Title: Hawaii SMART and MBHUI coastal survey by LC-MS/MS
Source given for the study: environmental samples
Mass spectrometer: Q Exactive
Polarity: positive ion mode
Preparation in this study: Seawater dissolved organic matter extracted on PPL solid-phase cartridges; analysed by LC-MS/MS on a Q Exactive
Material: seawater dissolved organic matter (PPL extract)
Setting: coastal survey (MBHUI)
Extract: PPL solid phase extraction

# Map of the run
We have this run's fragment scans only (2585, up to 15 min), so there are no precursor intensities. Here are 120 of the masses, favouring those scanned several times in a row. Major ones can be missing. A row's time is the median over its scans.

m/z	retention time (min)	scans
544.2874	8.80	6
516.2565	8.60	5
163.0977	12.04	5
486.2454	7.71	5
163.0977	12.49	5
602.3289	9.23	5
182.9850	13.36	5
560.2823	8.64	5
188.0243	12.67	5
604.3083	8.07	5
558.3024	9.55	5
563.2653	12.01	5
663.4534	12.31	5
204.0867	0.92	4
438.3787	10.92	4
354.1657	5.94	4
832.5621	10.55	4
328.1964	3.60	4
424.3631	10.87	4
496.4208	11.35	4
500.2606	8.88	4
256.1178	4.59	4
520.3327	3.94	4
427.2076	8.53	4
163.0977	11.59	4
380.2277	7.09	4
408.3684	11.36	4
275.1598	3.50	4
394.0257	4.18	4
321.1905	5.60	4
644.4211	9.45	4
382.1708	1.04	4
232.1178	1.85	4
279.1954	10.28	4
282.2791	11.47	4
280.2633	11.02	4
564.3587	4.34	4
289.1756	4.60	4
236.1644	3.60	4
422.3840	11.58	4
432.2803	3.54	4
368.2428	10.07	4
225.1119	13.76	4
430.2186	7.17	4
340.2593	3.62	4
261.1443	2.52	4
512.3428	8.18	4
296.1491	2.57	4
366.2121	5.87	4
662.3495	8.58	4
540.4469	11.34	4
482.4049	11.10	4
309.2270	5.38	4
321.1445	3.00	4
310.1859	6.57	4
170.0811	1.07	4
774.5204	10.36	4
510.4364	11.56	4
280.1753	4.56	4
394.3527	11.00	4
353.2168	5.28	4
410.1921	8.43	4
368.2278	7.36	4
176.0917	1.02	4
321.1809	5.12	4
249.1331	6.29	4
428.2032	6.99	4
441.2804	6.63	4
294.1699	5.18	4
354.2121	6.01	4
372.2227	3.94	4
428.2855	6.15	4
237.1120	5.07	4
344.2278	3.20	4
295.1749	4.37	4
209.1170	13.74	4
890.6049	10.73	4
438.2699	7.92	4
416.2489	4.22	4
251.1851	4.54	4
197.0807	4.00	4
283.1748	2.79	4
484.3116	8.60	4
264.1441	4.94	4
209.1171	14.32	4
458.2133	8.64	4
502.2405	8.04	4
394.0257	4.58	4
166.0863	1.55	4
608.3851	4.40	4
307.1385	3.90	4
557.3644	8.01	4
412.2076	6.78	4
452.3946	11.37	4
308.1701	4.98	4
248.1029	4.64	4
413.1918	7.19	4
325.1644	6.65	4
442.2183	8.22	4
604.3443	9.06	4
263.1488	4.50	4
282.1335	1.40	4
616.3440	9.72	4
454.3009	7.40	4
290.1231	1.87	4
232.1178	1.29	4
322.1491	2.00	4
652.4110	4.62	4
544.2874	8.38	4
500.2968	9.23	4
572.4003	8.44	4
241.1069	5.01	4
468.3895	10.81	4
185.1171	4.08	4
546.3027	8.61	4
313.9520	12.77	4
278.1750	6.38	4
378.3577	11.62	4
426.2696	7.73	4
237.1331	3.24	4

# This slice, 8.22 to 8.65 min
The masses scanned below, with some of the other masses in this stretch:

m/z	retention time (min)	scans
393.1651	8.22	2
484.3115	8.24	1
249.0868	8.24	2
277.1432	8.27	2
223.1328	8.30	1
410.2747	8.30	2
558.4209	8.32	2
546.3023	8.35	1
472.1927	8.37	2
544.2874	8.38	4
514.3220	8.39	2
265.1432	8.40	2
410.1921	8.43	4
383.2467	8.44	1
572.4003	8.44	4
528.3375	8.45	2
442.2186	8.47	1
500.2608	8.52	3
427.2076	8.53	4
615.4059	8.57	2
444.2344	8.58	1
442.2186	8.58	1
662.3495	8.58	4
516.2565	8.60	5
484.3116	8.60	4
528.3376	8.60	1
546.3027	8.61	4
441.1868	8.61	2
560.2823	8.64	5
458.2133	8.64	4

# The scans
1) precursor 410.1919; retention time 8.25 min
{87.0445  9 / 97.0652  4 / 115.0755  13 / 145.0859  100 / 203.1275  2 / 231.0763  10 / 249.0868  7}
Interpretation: Low-mass fragments fit 115.0755 C6H11O2+, 87.0445 C4H7O2+.

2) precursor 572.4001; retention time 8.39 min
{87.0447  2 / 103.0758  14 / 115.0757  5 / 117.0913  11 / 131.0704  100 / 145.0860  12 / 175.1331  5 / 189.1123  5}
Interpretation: Ion C27H58NO11+, likely [M+NH4]+ of C27H54O11; structure open. Estimated probability 0.99. Class: Organooxygen compounds.
Peak assignments:
  189.1123 = C9H17O4+
  175.1331 = C9H19O3+
  145.0860 = C7H13O3+
  131.0704 = C6H11O3+
  117.0913 = C6H13O2+
  115.0757 = C6H11O2+
  103.0758 = C5H11O2+
Candidates for C27H54O11 [M+NH4]+, with the chance of each:
  CC(O)COC(C)COC(C)COC(C)COC(C)COC(C)COC(C)COC(C)COC(C)C(=O)O (in silico), p=0.21
  CC(O)COC(C)COC(C)COC(C)C(=O)OC(C)COC(C)COC(C)COC(C)COC(C)CO, p=0.06
  CC(O)COC(C)COC(C)COC(C)COC(C)COC(C)COC(C)COC(C)COCCC(=O)O, p=0.04
  not listed, p=0.69

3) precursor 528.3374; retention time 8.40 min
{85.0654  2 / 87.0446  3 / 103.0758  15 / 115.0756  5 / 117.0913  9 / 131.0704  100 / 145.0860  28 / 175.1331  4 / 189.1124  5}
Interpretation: Ion C24H50NO11+, likely [M+NH4]+ of C24H46O11; structure open. Estimated probability 0.96.
Peak assignments:
  189.1124 = C9H17O4+
  145.0860 = C7H13O3+
  131.0704 = C6H11O3+
  117.0913 = C6H13O2+
  115.0756 = C6H11O2+
  103.0758 = C5H11O2+

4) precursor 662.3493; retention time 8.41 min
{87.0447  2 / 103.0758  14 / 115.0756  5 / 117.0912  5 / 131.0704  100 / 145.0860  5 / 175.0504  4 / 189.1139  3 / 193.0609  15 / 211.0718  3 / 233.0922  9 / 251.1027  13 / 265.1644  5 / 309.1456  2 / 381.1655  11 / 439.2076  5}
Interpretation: Low-mass fragments fit 145.0860 C7H13O3+, 131.0704 C6H11O3+, 117.0912 C6H13O2+, 103.0758 C5H11O2+.

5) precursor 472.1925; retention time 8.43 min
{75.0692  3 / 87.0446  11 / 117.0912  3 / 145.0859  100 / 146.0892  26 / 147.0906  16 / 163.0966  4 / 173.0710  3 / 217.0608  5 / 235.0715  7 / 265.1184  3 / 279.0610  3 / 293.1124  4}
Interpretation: Low-mass fragments fit 145.0859 C7H13O3+, 87.0446 C4H7O2+.

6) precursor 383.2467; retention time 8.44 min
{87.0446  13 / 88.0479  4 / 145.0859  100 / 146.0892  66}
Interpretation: Low-mass fragments fit 145.0859 C7H13O3+, 87.0446 C4H7O2+.

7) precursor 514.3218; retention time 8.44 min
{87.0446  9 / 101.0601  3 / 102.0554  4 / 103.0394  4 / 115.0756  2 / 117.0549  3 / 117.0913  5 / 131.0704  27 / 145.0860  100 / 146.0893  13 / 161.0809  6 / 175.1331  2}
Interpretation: Ion C23H48NO11+, likely [M+NH4]+ of C23H44O11; structure open. Estimated probability 0.94.
Peak assignments:
  161.0809 = C7H13O4+
  145.0860 = C7H13O3+
  131.0704 = C6H11O3+
  117.0913 = C6H13O2+
  87.0446 = C4H7O2+
Candidates for C23H44O11 [M+NH4]+, with the chance of each:
  C=COCCOCCOCCOCCOCCOCCOCCOCCOCCC(=O)OCC, p=0.17
  C=CCOCCOCCOCCOCCOCCOCCOCCOCCOCCC(=O)OC, p=0.04
  not listed, p=0.79

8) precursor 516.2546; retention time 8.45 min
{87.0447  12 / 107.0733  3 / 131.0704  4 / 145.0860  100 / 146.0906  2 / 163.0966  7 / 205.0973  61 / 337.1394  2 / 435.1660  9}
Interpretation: Candidate ion formulas, none certain: C23H38N3O10+ 0.39. Low-mass fragments fit 145.0860 C7H13O3+, 87.0447 C4H7O2+.

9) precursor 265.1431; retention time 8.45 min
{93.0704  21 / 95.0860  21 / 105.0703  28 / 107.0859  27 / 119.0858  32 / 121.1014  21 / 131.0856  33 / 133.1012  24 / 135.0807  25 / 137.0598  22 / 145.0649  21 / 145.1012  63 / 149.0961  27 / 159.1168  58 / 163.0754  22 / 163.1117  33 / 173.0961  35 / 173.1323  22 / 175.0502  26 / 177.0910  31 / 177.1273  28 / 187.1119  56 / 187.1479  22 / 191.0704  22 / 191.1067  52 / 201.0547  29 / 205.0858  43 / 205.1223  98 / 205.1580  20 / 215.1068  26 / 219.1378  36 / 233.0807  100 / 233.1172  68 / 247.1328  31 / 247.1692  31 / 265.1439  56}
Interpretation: Ion formula C15H21O4+; adduct and structure open. Estimated probability 1.00.
Peak assignments:
  265.1439 = C15H21O4+ (precursor)
  247.1328 = C15H19O3+ (loss of H2O)
  233.1172 = C14H17O3+ (loss of CH4O)
  219.1378 = C14H19O2+ (loss of CH2O2)
  215.1068 = C14H15O2+
  205.1223 = C13H17O2+ (loss of C2H4O2)
  205.0858 = C12H13O3+ (loss of C3H8O)
  191.1067 = C12H15O2+ (loss of C3H6O2)
  191.0704 = C11H11O3+ (loss of C4H10O)
  187.1479 = C14H19+ (loss of CH2O4)
  187.1119 = C13H15O+ (loss of C2H6O3)
  177.1273 = C12H17O+ (loss of C3H4O3)
  177.0910 = C11H13O2+ (loss of C4H8O2)
  173.1323 = C13H17+ (loss of C2H4O4)
  173.0961 = C12H13O+ (loss of C3H8O3)
  163.1117 = C11H15O+
  163.0754 = C10H11O2+
  159.1168 = C12H15+
  149.0961 = C10H13O+
  145.1012 = C11H13+
  145.0649 = C10H9O+
  137.0598 = C8H9O2+
  135.0807 = C9H11O+
  133.1012 = C10H13+
  131.0856 = C10H11+
  121.1014 = C9H13+
  119.0858 = C9H11+
  107.0859 = C8H11+
  105.0703 = C8H9+
  95.0860 = C7H11+
  93.0704 = C7H9+

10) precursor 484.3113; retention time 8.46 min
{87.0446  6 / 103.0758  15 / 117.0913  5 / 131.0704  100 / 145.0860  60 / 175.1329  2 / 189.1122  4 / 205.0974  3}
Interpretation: Ion C22H46NO10+, likely [M+NH4]+ of C22H42O10; structure open. Estimated probability 0.89.
Peak assignments:
  145.0860 = C7H13O3+
  131.0704 = C6H11O3+
  117.0913 = C6H13O2+
  103.0758 = C5H11O2+
  87.0446 = C4H7O2+

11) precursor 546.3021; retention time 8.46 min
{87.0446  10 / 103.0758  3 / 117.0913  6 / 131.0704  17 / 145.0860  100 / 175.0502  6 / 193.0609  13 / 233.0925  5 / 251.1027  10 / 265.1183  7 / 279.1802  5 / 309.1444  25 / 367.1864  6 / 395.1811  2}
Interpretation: Low-mass fragments fit 145.0860 C7H13O3+, 131.0704 C6H11O3+, 117.0913 C6H13O2+, 87.0446 C4H7O2+.

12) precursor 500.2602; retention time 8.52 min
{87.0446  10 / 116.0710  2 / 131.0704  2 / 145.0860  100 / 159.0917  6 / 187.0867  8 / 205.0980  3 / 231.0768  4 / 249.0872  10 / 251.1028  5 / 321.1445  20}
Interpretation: Low-mass fragments fit 159.0917 C10H11N2+, 145.0860 C7H13O3+, 87.0446 C4H7O2+.

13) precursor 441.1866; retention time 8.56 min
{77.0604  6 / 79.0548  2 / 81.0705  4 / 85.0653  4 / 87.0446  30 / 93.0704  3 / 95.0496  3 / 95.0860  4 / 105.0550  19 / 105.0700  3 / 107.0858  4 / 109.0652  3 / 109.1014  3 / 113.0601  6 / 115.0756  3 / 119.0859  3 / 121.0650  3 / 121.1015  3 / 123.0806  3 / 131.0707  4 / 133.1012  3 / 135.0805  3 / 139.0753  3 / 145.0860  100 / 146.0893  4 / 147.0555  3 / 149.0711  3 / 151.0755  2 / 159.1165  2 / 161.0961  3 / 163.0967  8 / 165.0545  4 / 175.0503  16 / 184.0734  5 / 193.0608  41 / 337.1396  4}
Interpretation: Candidate ion formulas, none certain: C20H29N2O9+ 0.64. The first would be C20H28N2O9 as [M+H]+. Assuming C20H29N2O9+: assigned ions: 337.1396 C16H21N2O6+, 193.0608 C9H9N2O3+, 175.0503 C9H7N2O2+, 163.0967 C7H15O4+, 145.0860 C7H13O3+, 131.0707 C6H11O3+, 113.0601 C6H9O2+, 107.0858 C8H11+, 105.0550 C4H9O3+, 87.0446 C4H7O2+, 85.0653 C5H9O+, 77.0604 C3H9O2+.

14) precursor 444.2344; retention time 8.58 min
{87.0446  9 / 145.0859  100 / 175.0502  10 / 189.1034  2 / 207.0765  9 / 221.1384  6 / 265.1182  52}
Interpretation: Low-mass fragments fit 145.0859 C7H13O3+, 87.0446 C4H7O2+.

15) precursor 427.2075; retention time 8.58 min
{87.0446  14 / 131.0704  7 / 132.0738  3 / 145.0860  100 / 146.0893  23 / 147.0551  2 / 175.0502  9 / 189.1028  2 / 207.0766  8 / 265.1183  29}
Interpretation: Low-mass fragments fit 145.0860 C7H13O3+, 131.0704 C6H11O3+, 87.0446 C4H7O2+.

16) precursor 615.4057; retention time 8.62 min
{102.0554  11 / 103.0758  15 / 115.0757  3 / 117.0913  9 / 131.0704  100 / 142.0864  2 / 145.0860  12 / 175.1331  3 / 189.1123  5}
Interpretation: Low-mass fragments fit 145.0860 C7H13O3+, 131.0704 C6H11O3+, 117.0913 C6H13O2+, 103.0758 C5H11O2+, 102.0554 C4H8NO2+.

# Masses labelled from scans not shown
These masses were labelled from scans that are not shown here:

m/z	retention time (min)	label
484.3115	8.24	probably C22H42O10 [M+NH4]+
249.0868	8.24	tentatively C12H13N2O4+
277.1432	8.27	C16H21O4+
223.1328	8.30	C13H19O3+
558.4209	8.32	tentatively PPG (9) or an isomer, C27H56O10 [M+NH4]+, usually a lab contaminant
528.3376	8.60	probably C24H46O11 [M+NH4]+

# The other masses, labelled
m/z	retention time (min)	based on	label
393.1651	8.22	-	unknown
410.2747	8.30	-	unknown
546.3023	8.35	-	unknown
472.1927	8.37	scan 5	unknown
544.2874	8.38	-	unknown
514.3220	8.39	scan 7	probably C23H44O11 [M+NH4]+
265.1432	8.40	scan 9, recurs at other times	C15H21O4+ (perhaps background, or a peak's tail)
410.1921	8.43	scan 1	unknown
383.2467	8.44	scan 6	unknown
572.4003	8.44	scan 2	probably C27H54O11 [M+NH4]+
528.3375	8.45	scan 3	probably C24H46O11 [M+NH4]+
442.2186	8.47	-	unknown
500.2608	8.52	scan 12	unknown
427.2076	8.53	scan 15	unknown
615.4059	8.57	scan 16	unknown
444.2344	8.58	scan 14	unknown
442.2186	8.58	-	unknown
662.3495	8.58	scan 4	unknown
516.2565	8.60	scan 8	unknown
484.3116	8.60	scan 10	probably C22H42O10 [M+NH4]+
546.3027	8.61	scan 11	unknown
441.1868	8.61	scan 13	unknown
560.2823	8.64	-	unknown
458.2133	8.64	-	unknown